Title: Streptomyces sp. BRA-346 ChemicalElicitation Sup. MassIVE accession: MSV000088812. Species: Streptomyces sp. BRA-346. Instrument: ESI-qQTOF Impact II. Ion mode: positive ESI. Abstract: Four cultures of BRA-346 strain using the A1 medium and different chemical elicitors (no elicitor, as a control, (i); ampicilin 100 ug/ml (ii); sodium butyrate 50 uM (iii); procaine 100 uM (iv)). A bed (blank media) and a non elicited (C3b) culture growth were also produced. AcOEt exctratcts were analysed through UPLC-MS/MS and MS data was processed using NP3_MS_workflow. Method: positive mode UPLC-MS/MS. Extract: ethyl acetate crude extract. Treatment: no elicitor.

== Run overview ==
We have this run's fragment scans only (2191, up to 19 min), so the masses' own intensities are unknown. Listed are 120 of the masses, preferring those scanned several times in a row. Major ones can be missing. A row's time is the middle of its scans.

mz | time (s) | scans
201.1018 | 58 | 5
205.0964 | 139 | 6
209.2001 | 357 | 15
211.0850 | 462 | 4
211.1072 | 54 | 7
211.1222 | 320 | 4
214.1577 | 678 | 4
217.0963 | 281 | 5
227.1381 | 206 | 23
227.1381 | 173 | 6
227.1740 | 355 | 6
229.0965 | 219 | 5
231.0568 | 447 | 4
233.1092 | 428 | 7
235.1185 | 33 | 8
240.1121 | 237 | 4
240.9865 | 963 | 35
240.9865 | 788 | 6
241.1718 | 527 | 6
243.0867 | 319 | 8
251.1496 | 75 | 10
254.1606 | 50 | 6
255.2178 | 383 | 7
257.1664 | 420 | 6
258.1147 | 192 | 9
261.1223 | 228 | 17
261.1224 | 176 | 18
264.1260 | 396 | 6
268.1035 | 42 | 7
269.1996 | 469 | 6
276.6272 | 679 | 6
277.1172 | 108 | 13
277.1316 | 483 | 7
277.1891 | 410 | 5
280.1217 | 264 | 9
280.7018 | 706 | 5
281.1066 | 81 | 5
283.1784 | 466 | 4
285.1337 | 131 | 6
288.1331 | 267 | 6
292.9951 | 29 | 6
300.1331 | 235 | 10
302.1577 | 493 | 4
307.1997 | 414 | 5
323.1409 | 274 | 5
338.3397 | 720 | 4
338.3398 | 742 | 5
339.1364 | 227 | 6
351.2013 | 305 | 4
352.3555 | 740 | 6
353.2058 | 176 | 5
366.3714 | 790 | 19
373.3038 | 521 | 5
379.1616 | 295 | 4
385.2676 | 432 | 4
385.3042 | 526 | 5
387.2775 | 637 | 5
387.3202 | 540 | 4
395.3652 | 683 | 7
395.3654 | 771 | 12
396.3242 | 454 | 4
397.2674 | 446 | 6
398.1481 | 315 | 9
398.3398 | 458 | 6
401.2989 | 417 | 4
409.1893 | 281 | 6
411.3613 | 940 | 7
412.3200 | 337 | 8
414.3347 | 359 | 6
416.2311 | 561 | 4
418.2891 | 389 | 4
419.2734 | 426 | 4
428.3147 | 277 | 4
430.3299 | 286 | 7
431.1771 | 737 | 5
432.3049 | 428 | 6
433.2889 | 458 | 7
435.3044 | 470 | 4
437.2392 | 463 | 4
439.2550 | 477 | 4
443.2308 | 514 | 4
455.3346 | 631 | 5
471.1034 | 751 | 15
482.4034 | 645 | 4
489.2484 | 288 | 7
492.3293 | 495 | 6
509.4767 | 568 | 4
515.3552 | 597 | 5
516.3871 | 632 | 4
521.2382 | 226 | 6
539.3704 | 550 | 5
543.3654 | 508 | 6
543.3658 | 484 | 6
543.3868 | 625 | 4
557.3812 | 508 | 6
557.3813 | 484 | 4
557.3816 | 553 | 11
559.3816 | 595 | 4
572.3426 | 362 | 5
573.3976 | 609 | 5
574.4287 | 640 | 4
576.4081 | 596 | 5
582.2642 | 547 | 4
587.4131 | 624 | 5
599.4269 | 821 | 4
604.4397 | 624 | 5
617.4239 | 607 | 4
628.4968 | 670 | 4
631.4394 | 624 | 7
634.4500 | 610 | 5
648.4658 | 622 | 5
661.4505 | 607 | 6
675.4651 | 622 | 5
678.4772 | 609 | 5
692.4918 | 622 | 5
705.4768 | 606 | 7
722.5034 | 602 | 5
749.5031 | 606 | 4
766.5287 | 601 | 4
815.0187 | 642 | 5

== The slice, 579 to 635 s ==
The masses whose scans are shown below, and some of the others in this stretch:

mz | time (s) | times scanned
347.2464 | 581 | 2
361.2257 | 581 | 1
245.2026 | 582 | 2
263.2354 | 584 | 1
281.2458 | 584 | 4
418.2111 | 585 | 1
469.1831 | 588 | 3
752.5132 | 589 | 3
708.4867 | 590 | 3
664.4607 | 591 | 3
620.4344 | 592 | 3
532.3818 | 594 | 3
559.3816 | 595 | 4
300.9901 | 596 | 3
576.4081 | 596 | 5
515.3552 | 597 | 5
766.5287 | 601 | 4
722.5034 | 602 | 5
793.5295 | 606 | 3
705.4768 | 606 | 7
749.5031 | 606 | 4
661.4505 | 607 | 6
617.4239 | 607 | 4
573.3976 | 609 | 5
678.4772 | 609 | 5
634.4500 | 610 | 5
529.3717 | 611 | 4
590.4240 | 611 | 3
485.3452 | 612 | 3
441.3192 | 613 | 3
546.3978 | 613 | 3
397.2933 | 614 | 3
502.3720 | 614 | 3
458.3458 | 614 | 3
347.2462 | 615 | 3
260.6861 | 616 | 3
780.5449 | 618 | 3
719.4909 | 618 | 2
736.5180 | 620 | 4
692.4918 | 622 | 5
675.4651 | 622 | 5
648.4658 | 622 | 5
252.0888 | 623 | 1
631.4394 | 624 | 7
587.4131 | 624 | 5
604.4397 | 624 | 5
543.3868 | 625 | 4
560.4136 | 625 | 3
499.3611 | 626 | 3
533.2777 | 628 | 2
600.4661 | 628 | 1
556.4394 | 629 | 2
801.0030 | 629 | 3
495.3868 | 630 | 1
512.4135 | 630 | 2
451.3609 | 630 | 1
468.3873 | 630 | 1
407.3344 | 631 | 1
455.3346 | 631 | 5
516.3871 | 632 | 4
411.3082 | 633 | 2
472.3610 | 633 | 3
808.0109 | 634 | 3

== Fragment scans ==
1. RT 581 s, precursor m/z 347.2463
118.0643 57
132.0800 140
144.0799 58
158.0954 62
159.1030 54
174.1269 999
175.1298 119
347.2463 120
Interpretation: Ion C24H31N2+. It halves on fragmentation, so it may be [2M+H]+ of C12H15N.
Peak formulas, by exact mass: 118.0643: C8H8N+; 132.0800: C9H10N+; 144.0799: C10H10N+; 158.0954: C11H12N+; 174.1269: C12H16N+; 347.2463: C24H31N2+ precursor

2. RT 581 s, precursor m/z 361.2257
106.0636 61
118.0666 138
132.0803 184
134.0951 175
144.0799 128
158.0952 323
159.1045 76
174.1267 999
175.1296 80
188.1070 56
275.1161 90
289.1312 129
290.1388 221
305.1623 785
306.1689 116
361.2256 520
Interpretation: The ion is C24H29N2O+.
Peak formulas, by exact mass: 106.0636: C7H8N+; 132.0803: C9H10N+; 134.0951: C9H12N+; 144.0799: C10H10N+; 158.0952: C11H12N+; 174.1267: C12H16N+; 188.1070: C12H14NO+; 275.1161: C18H15N2O+; 289.1312: C19H17N2O+; 290.1388: C19H18N2O+•; 305.1623: C20H21N2O+; 361.2256: C24H29N2O+ precursor

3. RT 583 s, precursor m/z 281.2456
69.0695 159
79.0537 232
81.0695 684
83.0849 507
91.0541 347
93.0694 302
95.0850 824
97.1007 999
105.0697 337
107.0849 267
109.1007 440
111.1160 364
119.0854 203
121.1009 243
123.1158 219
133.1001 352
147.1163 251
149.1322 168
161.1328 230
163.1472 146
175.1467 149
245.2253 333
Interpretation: The ion is C18H33O2+. Likely class: Fatty Acyls.
Peak formulas, by exact mass: 69.0695: C5H9+; 79.0537: C6H7+; 81.0695: C6H9+; 83.0849: C6H11+; 91.0541: C7H7+; 93.0694: C7H9+; 95.0850: C7H11+; 97.1007: C7H13+; 105.0697: C8H9+; 107.0849: C8H11+; 109.1007: C8H13+; 111.1160: C8H15+; 119.0854: C9H11+; 121.1009: C9H13+; 123.1158: C9H15+; 133.1001: C10H13+; 147.1163: C11H15+; 149.1322: C11H17+; 163.1472: C12H19+; 245.2253: C18H29+

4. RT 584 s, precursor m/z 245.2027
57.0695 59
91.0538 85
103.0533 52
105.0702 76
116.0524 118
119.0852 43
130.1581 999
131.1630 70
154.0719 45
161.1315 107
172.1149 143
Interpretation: Likely formula C13H28N2S ([M+H]+, ion C13H29N2S+).
Peak formulas, by exact mass: 57.0695: C4H9+; 91.0538: C7H7+; 105.0702: C8H9+; 116.0524: C5H10NS+; 119.0852: C9H11+; 130.1581: C8H20N+; 172.1149: C9H18NS+
Ranked candidates for C13H28N2S [M+H]+: 1,1,3-tributylthiourea, CCCCNC(=S)N(CCCC)CCCC, p=40%; 1,1-dibutyl-3-(2-methylpropyl)thiourea, CCCCN(CCCC)C(=S)NCC(C)C, p=6%; 3-butyl-1,1-bis(2-methylpropyl)thiourea, CCCCNC(=S)N(CC(C)C)CC(C)C, p=3%; other, p=51%

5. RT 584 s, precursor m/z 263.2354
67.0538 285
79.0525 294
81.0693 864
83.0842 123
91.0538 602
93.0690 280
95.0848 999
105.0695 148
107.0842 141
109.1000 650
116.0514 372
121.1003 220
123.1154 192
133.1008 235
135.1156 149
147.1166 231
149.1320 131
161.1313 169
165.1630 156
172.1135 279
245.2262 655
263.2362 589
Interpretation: The ion is C18H31O+.
Peak formulas, by exact mass: 67.0538: C5H7+; 81.0693: C6H9+; 83.0842: C6H11+; 91.0538: C7H7+; 93.0690: C7H9+; 95.0848: C7H11+; 105.0695: C8H9+; 107.0842: C8H11+; 109.1000: C8H13+; 121.1003: C9H13+; 123.1154: C9H15+; 133.1008: C10H13+; 135.1156: C10H15+; 147.1166: C11H15+; 149.1320: C11H17+; 161.1313: C12H17+; 165.1630: C12H21+; 245.2262: C18H29+; 263.2362: C18H31O+ precursor

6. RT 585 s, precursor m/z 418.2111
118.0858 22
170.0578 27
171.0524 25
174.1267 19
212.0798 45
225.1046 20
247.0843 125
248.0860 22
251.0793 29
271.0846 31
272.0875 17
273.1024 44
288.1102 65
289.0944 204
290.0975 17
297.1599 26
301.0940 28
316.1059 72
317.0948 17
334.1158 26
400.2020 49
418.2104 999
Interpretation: The ion is C25H28N3O3+.
Peak formulas, by exact mass: 118.0858: C5H12NO2+; 174.1267: C12H16N+; 212.0798: C12H10N3O+; 247.0843: C16H11N2O+; 251.0793: C15H11N2O2+; 271.0846: C18H11N2O+; 273.1024: C18H13N2O+; 288.1102: C18H14N3O+; 289.0944: C18H13N2O2+; 297.1599: C18H21N2O2+; 301.0940: C19H13N2O2+; 316.1059: C19H14N3O2+; 334.1158: C19H16N3O3+; 400.2020: C25H26N3O2+; 418.2104: C25H28N3O3+ precursor

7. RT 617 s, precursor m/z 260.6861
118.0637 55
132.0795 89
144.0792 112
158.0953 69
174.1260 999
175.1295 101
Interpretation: No formula scored well. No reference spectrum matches.

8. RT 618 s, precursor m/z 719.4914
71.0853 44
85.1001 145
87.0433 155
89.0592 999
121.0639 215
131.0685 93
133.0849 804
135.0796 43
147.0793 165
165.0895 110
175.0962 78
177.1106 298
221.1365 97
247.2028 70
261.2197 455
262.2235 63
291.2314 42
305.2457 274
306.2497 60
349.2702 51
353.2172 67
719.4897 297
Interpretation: Best ion formula, uncertain: C38H71O12+.
Peak formulas, by exact mass: 71.0853: C5H11+; 85.1001: C6H13+; 87.0433: C4H7O2+; 89.0592: C4H9O2+; 121.0639: C8H9O+; 133.0849: C6H13O3+; 135.0796: C9H11O+; 147.0793: C10H11O+; 165.0895: C10H13O2+; 175.0962: C8H15O4+; 177.1106: C8H17O4+; 221.1365: C10H21O5+; 261.2197: C18H29O+; 291.2314: C19H31O2+; 305.2457: C20H33O2+; 349.2702: C22H37O3+; 353.2172: C16H33O8+; 719.4897: C38H71O12+ precursor

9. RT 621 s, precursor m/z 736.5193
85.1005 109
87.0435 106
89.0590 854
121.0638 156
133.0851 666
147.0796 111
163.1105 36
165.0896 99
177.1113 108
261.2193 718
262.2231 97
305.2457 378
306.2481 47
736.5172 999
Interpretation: Likely formula C38H70O12 ([M+NH4]+, ion C38H74NO12+).
Peak formulas, by exact mass: 85.1005: C6H13+; 87.0435: C4H7O2+; 89.0590: C4H9O2+; 121.0638: C8H9O+; 133.0851: C6H13O3+; 147.0796: C10H11O+; 163.1105: C11H15O+; 165.0896: C10H13O2+; 177.1113: C8H17O4+; 261.2193: C18H29O+; 305.2457: C20H33O2+; 736.5172: C38H74NO12+ precursor
Ranked candidates for C38H70O12 [M+NH4]+: CCCCCCCCCCc1ccc(OCCOCCOCCOCCOCCOCCOCCOCCOCCOCCOCCO)cc1 (in silico), p=12%; other, p=88%

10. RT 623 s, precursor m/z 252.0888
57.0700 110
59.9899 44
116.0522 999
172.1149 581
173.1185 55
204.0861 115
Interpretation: Neutral losses: CH4S to 204.0861. Candidate ion formulas, none certain: C9H18NO5S+ 0.80. The first would be C9H17NO5S as [M+H]+. If C9H18NO5S+: fragments: 204.0861 C8H14NO5+, 116.0522 C5H10NS+, 59.9899 CH2NS+, 57.0700 C4H9+. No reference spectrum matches.

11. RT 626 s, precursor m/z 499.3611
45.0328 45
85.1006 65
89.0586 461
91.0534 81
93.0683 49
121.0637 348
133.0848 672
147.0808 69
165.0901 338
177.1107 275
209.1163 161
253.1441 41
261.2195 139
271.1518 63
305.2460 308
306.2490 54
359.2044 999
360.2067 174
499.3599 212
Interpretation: Likely formula C28H50O7 ([M+H]+, ion C28H51O7+).
Peak formulas, by exact mass: 45.0328: C2H5O+; 85.1006: C6H13+; 91.0534: C7H7+; 121.0637: C8H9O+; 165.0901: C10H13O2+; 209.1163: C12H17O3+; 261.2195: C18H29O+; 271.1518: C14H23O5+; 305.2460: C20H33O2+; 359.2044: C18H31O7+; 499.3599: C28H51O7+ precursor
Ranked candidates for C28H50O7 [M+H]+: CCCCCCCCCCc1ccc(OCCOCCOCCOCCOCCOCCO)cc1, p=43%; other, p=57%

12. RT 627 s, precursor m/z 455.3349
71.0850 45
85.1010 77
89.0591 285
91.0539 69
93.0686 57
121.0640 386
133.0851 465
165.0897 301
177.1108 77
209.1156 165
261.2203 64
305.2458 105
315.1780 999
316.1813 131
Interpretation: Likely formula C26H46O6 ([M+H]+, ion C26H47O6+).
Peak formulas, by exact mass: 71.0850: C5H11+; 85.1010: C6H13+; 91.0539: C7H7+; 93.0686: C7H9+; 121.0640: C8H9O+; 165.0897: C10H13O2+; 209.1156: C12H17O3+; 261.2203: C18H29O+; 305.2458: C20H33O2+; 315.1780: C16H27O6+

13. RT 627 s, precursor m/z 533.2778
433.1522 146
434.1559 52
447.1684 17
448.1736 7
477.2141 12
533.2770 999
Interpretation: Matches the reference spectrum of 2-Anilino-3-methyl-6-(dibutylamino)fluoran. Formula C35H36N2O3, ion [M+H]+, structure CCCCN(CCCC)c1ccc2c(c1)Oc1cc(C)c(Nc3ccccc3)cc1C21OC(=O)c2ccccc21.
Peak formulas, by exact mass: 433.1522: C28H21N2O3+; 447.1684: C29H23N2O3+; 477.2141: C31H29N2O3+; 533.2770: C35H37N2O3+ precursor

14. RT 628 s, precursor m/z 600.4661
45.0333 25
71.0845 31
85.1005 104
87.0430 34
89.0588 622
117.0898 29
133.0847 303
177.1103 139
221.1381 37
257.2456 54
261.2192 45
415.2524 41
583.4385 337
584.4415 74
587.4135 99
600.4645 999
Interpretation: Level 3: C30H62O10 | [M+NH4]+ | Polidocanol or isomer | CCCCCCCCCCCCOCCOCCOCCOCCOCCOCCOCCOCCOCCO The spectrum does not place double bonds or branches.
Peak formulas, by exact mass: 45.0333: C2H5O+; 71.0845: C5H11+; 85.1005: C6H13+; 87.0430: C4H7O2+; 89.0588: C4H9O2+; 117.0898: C6H13O2+; 133.0847: C6H13O3+; 177.1103: C8H17O4+; 221.1381: C10H21O5+; 257.2456: C16H33O2+; 415.2524: C18H39O10+; 583.4385: C30H63O10+; 600.4645: C30H66NO10+ precursor

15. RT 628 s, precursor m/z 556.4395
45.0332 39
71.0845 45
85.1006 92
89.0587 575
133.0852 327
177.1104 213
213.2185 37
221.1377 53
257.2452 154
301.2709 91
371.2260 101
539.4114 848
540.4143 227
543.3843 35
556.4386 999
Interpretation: Tentatively Octaethylene glycol monododecyl ether, CCCCCCCCCCCCOCCOCCOCCOCCOCCOCCOCCOCCO or a related isomer (C28H58O9, [M+NH4]+). Likely class: Organooxygen compounds.
Peak formulas, by exact mass: 45.0332: C2H5O+; 71.0845: C5H11+; 85.1006: C6H13+; 89.0587: C4H9O2+; 133.0852: C6H13O3+; 177.1104: C8H17O4+; 221.1377: C10H21O5+; 257.2452: C16H33O2+; 301.2709: C18H37O3+; 371.2260: C16H35O9+; 539.4114: C28H59O9+; 556.4386: C28H62NO9+ precursor

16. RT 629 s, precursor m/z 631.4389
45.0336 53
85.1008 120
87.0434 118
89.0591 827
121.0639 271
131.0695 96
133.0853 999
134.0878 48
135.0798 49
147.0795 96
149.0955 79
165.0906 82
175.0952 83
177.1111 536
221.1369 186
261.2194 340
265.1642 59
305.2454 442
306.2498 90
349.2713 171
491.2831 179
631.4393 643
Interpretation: Likely formula C34H62O10 ([M+H]+, ion C34H63O10+).
Peak formulas, by exact mass: 45.0336: C2H5O+; 85.1008: C6H13+; 87.0434: C4H7O2+; 121.0639: C8H9O+; 131.0695: C6H11O3+; 135.0798: C9H11O+; 147.0795: C10H11O+; 149.0955: C10H13O+; 165.0906: C10H13O2+; 175.0952: C8H15O4+; 261.2194: C18H29O+; 265.1642: C12H25O6+; 305.2454: C20H33O2+; 349.2713: C22H37O3+; 491.2831: C24H43O10+; 631.4393: C34H63O10+ precursor
Ranked candidates for C34H62O10 [M+H]+: CCCCCCCCCCc1ccc(OCCOCCOCCOCCOCCOCCOCCOCCOCCO)cc1 (in silico), p=10%; other, p=90%

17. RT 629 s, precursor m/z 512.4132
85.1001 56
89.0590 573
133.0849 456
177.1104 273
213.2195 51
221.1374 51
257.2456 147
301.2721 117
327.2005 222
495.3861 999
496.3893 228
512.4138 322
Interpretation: Tentatively Dodecylheptaglycol, CCCCCCCCCCCCOCCOCCOCCOCCOCCOCCOCCO or a related isomer (C26H54O8, [M+NH4]+).
Peak formulas, by exact mass: 85.1001: C6H13+; 89.0590: C4H9O2+; 133.0849: C6H13O3+; 177.1104: C8H17O4+; 213.2195: C14H29O+; 221.1374: C10H21O5+; 257.2456: C16H33O2+; 327.2005: C14H31O8+; 495.3861: C26H55O8+; 512.4138: C26H58NO8+ precursor

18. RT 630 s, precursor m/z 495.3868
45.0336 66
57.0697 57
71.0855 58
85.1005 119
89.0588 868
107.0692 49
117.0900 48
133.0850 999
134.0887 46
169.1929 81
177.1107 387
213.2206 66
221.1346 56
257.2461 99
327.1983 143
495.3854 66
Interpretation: Elutes with scan 17, and the two masses fit one molecule, C26H54O8, as [M+NH4]+ there and [M+H]+ here. The ion is then C26H55O8+.
Peak formulas, by exact mass: 45.0336: C2H5O+; 57.0697: C4H9+; 71.0855: C5H11+; 85.1005: C6H13+; 89.0588: C4H9O2+; 117.0900: C6H13O2+; 133.0850: C6H13O3+; 177.1107: C8H17O4+; 257.2461: C16H33O2+; 327.1983: C14H31O8+; 495.3854: C26H55O8+ precursor

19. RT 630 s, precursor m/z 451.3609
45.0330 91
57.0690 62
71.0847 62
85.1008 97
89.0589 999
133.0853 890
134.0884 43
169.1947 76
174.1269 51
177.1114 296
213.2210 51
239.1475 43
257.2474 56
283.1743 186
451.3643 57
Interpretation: The ion is C24H51O7+.
Peak formulas, by exact mass: 45.0330: C2H5O+; 57.0690: C4H9+; 71.0847: C5H11+; 85.1008: C6H13+; 169.1947: C12H25+; 213.2210: C14H29O+; 239.1475: C10H23O6+; 257.2474: C16H33O2+; 283.1743: C12H27O7+; 451.3643: C24H51O7+ precursor

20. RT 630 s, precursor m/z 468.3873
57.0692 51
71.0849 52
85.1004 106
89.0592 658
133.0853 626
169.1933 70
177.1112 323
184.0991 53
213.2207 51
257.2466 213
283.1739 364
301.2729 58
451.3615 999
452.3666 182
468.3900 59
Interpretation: Tentatively Hexaethylene glycol monododecyl ether, CCCCCCCCCCCCOCCOCCOCCOCCOCCOCCO or a related isomer (C24H50O7, [M+NH4]+).
Peak formulas, by exact mass: 57.0692: C4H9+; 71.0849: C5H11+; 85.1004: C6H13+; 213.2207: C14H29O+; 257.2466: C16H33O2+; 283.1739: C12H27O7+; 451.3615: C24H51O7+; 468.3900: C24H54NO7+ precursor

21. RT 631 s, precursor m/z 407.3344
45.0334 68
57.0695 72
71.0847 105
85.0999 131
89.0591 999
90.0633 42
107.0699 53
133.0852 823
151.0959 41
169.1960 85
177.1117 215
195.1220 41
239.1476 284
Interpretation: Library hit: Laureth-5; C22H46O6; [M+H]+; CCCCCCCCCCCCOCCOCCOCCOCCOCCO. The spectrum does not place double bonds or branches.
Peak formulas, by exact mass: 45.0334: C2H5O+; 57.0695: C4H9+; 71.0847: C5H11+; 85.0999: C6H13+; 151.0959: C6H15O4+; 195.1220: C8H19O5+; 239.1476: C10H23O6+

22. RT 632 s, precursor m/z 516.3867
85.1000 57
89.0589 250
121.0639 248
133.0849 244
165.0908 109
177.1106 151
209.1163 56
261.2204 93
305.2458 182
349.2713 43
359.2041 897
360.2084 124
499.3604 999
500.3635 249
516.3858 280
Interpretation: Likely formula C28H50O7 ([M+NH4]+, ion C28H54NO7+). Likely class: Benzene and substituted derivatives.
Peak formulas, by exact mass: 85.1000: C6H13+; 121.0639: C8H9O+; 165.0908: C10H13O2+; 209.1163: C12H17O3+; 261.2204: C18H29O+; 359.2041: C18H31O7+; 499.3604: C28H51O7+; 516.3858: C28H54NO7+ precursor
Ranked candidates for C28H50O7 [M+NH4]+: CCCCCCCCCCc1ccc(OCCOCCOCCOCCOCCOCCO)cc1, p=8%; CCCCCCCC(C)(C)c1ccc(OCCOCCOCCOCCOCCOCCO)cc1 (in silico), p=3%; other, p=89%

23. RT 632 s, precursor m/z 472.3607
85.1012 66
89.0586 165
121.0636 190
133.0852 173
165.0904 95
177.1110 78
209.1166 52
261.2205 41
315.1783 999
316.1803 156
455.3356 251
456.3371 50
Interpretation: Elutes with scan 12, and together they fit one molecule, C26H46O6, as [M+H]+ there and [M+NH4]+ here. So this ion is probably C26H50NO6+.
Peak formulas, by exact mass: 85.1012: C6H13+; 121.0636: C8H9O+; 165.0904: C10H13O2+; 209.1166: C12H17O3+; 315.1783: C16H27O6+; 455.3356: C26H47O6+
Ranked candidates for C26H46O6 [M+NH4]+: CCCCCCCC(C)(C)c1ccc(OCCOCCOCCOCCOCCO)cc1 (in silico), p=7%; CCCCCCCCCCc1ccc(OCCOCCOCCOCCOCCO)cc1 (in silico), p=6%; other, p=87%

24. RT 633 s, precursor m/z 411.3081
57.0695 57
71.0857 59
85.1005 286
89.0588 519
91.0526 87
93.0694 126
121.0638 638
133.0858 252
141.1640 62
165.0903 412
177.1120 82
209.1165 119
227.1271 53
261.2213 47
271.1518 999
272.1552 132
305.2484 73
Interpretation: Likely formula C24H42O5 ([M+H]+, ion C24H43O5+).
Peak formulas, by exact mass: 57.0695: C4H9+; 71.0857: C5H11+; 85.1005: C6H13+; 93.0694: C7H9+; 121.0638: C8H9O+; 141.1640: C10H21+; 165.0903: C10H13O2+; 209.1165: C12H17O3+; 227.1271: C12H19O4+; 261.2213: C18H29O+; 271.1518: C14H23O5+

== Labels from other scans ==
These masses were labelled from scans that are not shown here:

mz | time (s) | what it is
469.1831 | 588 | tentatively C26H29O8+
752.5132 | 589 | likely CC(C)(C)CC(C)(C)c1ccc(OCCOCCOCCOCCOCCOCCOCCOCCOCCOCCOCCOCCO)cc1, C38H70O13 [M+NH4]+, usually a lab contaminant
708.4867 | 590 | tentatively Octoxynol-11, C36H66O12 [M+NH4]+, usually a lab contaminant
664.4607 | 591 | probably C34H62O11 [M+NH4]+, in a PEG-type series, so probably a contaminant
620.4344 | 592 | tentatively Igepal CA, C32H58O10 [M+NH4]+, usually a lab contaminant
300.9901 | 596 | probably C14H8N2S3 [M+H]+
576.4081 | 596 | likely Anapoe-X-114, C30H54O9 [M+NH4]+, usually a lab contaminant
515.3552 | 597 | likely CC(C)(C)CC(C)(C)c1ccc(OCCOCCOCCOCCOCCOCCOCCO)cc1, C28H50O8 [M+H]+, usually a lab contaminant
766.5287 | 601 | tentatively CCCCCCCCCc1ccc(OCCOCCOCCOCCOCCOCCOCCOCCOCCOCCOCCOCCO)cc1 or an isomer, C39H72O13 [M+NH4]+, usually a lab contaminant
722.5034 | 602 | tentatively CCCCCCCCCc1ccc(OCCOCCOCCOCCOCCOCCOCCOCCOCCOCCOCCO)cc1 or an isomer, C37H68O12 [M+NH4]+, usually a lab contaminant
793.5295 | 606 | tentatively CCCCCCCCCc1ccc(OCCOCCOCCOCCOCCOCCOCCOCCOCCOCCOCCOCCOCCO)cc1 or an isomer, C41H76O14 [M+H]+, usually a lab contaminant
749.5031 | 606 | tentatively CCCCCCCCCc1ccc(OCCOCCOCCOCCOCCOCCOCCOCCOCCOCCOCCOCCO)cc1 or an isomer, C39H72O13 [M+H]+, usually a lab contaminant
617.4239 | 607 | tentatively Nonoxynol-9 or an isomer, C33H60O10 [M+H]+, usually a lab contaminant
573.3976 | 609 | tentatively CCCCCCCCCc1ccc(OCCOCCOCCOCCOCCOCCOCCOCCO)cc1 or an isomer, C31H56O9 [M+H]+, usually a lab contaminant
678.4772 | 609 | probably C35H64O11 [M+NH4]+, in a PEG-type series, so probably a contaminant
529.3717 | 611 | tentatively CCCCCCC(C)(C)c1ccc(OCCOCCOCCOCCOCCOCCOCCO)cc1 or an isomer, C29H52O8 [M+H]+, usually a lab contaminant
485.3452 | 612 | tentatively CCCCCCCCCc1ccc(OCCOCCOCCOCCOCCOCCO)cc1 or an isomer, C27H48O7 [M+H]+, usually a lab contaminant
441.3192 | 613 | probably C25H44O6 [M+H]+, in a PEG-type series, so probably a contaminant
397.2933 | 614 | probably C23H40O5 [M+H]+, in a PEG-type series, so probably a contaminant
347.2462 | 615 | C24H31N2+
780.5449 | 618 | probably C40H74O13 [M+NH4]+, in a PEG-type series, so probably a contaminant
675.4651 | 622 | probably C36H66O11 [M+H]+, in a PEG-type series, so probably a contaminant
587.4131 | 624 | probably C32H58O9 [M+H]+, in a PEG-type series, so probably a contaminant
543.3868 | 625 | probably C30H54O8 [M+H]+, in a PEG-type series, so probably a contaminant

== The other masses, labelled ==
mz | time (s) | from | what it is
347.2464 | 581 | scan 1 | C24H31N2+
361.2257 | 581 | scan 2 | C24H29N2O+
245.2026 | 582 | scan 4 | probably C13H28N2S [M+H]+
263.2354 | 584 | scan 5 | C18H31O+
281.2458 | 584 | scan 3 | C18H33O2+
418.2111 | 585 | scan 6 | C25H28N3O3+
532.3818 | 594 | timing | probably [M+NH4]+ of the molecule that gives 515.3552 (C28H50O8), usually a lab contaminant
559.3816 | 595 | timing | probably [M+H]+ of the molecule that gives 576.4081 (likely Anapoe-X-114), usually a lab contaminant
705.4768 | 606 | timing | probably [M+H]+ of the molecule that gives 722.5034 (C37H68O12), usually a lab contaminant
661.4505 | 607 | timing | probably [M+H]+ of the molecule that gives 678.4772 (C35H64O11), in a PEG-type series, so probably a contaminant
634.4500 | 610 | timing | probably [M+NH4]+ of the molecule that gives 617.4239 (tentatively Nonoxynol-9 or an isomer), usually a lab contaminant
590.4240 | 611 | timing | probably [M+NH4]+ of the molecule that gives 573.3976 (tentatively CCCCCCCCCc1ccc(OCCOCCOCCOCCOCCOCCOCCOCCO)cc1 or an isomer), usually a lab contaminant
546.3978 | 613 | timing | probably [M+NH4]+ of the molecule that gives 529.3717 (C29H52O8), usually a lab contaminant
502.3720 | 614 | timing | probably [M+NH4]+ of the molecule that gives 485.3452 (tentatively CCCCCCCCCc1ccc(OCCOCCOCCOCCOCCOCCO)cc1 or an isomer), usually a lab contaminant
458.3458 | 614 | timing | probably [M+NH4]+ of the molecule that gives 441.3192 (C25H44O6), in a PEG-type series, so probably a contaminant
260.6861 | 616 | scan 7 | unlabelled
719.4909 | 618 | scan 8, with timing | probably [M+H]+ of the molecule that gives 736.5180 (C38H70O12), in a PEG-type series, so probably a contaminant
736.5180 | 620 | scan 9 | probably C38H70O12 [M+NH4]+, in a PEG-type series, so probably a contaminant
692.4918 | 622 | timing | probably [M+NH4]+ of the molecule that gives 675.4651 (C36H66O11), in a PEG-type series, so probably a contaminant
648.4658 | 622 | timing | probably [M+NH4]+ of the molecule that gives 631.4394 (C34H62O10), in a PEG-type series, so probably a contaminant
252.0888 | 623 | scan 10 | unlabelled
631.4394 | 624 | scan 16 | probably C34H62O10 [M+H]+, in a PEG-type series, so probably a contaminant
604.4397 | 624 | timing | probably [M+NH4]+ of the molecule that gives 587.4131 (C32H58O9), in a PEG-type series, so probably a contaminant
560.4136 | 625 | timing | probably [M+NH4]+ of the molecule that gives 543.3868 (C30H54O8), in a PEG-type series, so probably a contaminant
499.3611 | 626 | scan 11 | probably C28H50O7 [M+H]+, in a PEG-type series, so probably a contaminant
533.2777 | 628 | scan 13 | putatively 2-Anilino-3-methyl-6-(dibutylamino)fluoran, C35H36N2O3 [M+H]+, usually a lab contaminant
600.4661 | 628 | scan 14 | tentatively Polidocanol or an isomer, C30H62O10 [M+NH4]+, usually a lab contaminant
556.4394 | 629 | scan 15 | tentatively Octaethylene glycol monododecyl ether or an isomer, C28H58O9 [M+NH4]+, usually a lab contaminant
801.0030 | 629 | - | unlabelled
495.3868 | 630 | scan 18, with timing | probably [M+H]+ of the molecule that gives 512.4135 (tentatively Dodecylheptaglycol or an isomer), usually a lab contaminant
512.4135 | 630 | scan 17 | tentatively Dodecylheptaglycol or an isomer, C26H54O8 [M+NH4]+, usually a lab contaminant
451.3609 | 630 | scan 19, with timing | probably [M+H]+ of the molecule that gives 468.3873 (tentatively Hexaethylene glycol monododecyl ether or an isomer), usually a lab contaminant
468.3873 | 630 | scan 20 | tentatively Hexaethylene glycol monododecyl ether or an isomer, C24H50O7 [M+NH4]+, usually a lab contaminant
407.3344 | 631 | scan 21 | putatively Laureth-5 or an isomer, C22H46O6 [M+H]+, usually a lab contaminant
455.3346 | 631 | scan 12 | probably C26H46O6 [M+H]+, in a PEG-type series, so probably a contaminant
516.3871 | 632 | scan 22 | probably C28H50O7 [M+NH4]+, in a PEG-type series, so probably a contaminant
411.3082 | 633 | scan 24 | probably C24H42O5 [M+H]+, in a PEG-type series, so probably a contaminant
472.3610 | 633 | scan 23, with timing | probably [M+NH4]+ of the molecule that gives 455.3346 (C26H46O6), in a PEG-type series, so probably a contaminant
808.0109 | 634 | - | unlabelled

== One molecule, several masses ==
- At 596 s, 2 masses probably come from one molecule, likely Anapoe-X-114 (C30H54O9), usually a lab contaminant: 576.4081 [M+NH4]+ and 559.3816 [M+H]+.
- At 597 s, 2 masses probably come from one molecule, likely CC(C)(C)CC(C)(C)c1ccc(OCCOCCOCCOCCOCCOCCOCCO)cc1 (C28H50O8), usually a lab contaminant: 515.3552 [M+H]+ and 532.3818 [M+NH4]+.
- At 602 s, 2 masses probably come from one molecule, tentatively CCCCCCCCCc1ccc(OCCOCCOCCOCCOCCOCCOCCOCCOCCOCCOCCO)cc1 or an isomer (C37H68O12), usually a lab contaminant: 722.5034 [M+NH4]+ and 705.4768 [M+H]+.
- At 607 s, 2 masses probably come from one molecule, tentatively Nonoxynol-9 or an isomer (C33H60O10), usually a lab contaminant: 617.4239 [M+H]+ and 634.4500 [M+NH4]+.
- At 609 s, 2 masses probably come from one molecule, tentatively CCCCCCCCCc1ccc(OCCOCCOCCOCCOCCOCCOCCOCCO)cc1 or an isomer (C31H56O9), usually a lab contaminant: 573.3976 [M+H]+ and 590.4240 [M+NH4]+.
- At 609 s, 2 masses probably come from one molecule, C35H64O11, in a PEG-type series, so probably a contaminant: 678.4772 [M+NH4]+ and 661.4505 [M+H]+.
- At 611 s, 2 masses probably come from one molecule, tentatively CCCCCCC(C)(C)c1ccc(OCCOCCOCCOCCOCCOCCOCCO)cc1 or an isomer (C29H52O8), usually a lab contaminant: 529.3717 [M+H]+ and 546.3978 [M+NH4]+.
- At 612 s, 2 masses probably come from one molecule, tentatively CCCCCCCCCc1ccc(OCCOCCOCCOCCOCCOCCO)cc1 or an isomer (C27H48O7), usually a lab contaminant: 485.3452 [M+H]+ and 502.3720 [M+NH4]+.
- At 613 s, 2 masses probably come from one molecule, C25H44O6, in a PEG-type series, so probably a contaminant: 441.3192 [M+H]+ and 458.3458 [M+NH4]+.
- At 620 s, 2 masses probably come from one molecule, C38H70O12, in a PEG-type series, so probably a contaminant: 736.5180 [M+NH4]+ and 719.4909 [M+H]+.
- At 622 s, 2 masses probably come from one molecule, C36H66O11, in a PEG-type series, so probably a contaminant: 675.4651 [M+H]+ and 692.4918 [M+NH4]+.
- At 624 s, 2 masses probably come from one molecule, C34H62O10, in a PEG-type series, so probably a contaminant: 631.4394 [M+H]+ and 648.4658 [M+NH4]+.
- At 624 s, 2 masses probably come from one molecule, C32H58O9, in a PEG-type series, so probably a contaminant: 587.4131 [M+H]+ and 604.4397 [M+NH4]+.
- At 625 s, 2 masses probably come from one molecule, C30H54O8, in a PEG-type series, so probably a contaminant: 543.3868 [M+H]+ and 560.4136 [M+NH4]+.
- At 630 s, 2 masses probably come from one molecule, tentatively Dodecylheptaglycol or an isomer (C26H54O8), usually a lab contaminant: 512.4135 [M+NH4]+ and 495.3868 [M+H]+.
- At 630 s, 2 masses probably come from one molecule, tentatively Hexaethylene glycol monododecyl ether or an isomer (C24H50O7), usually a lab contaminant: 468.3873 [M+NH4]+ and 451.3609 [M+H]+.
- At 631 s, 2 masses probably come from one molecule, C26H46O6, in a PEG-type series, so probably a contaminant: 455.3346 [M+H]+ and 472.3610 [M+NH4]+.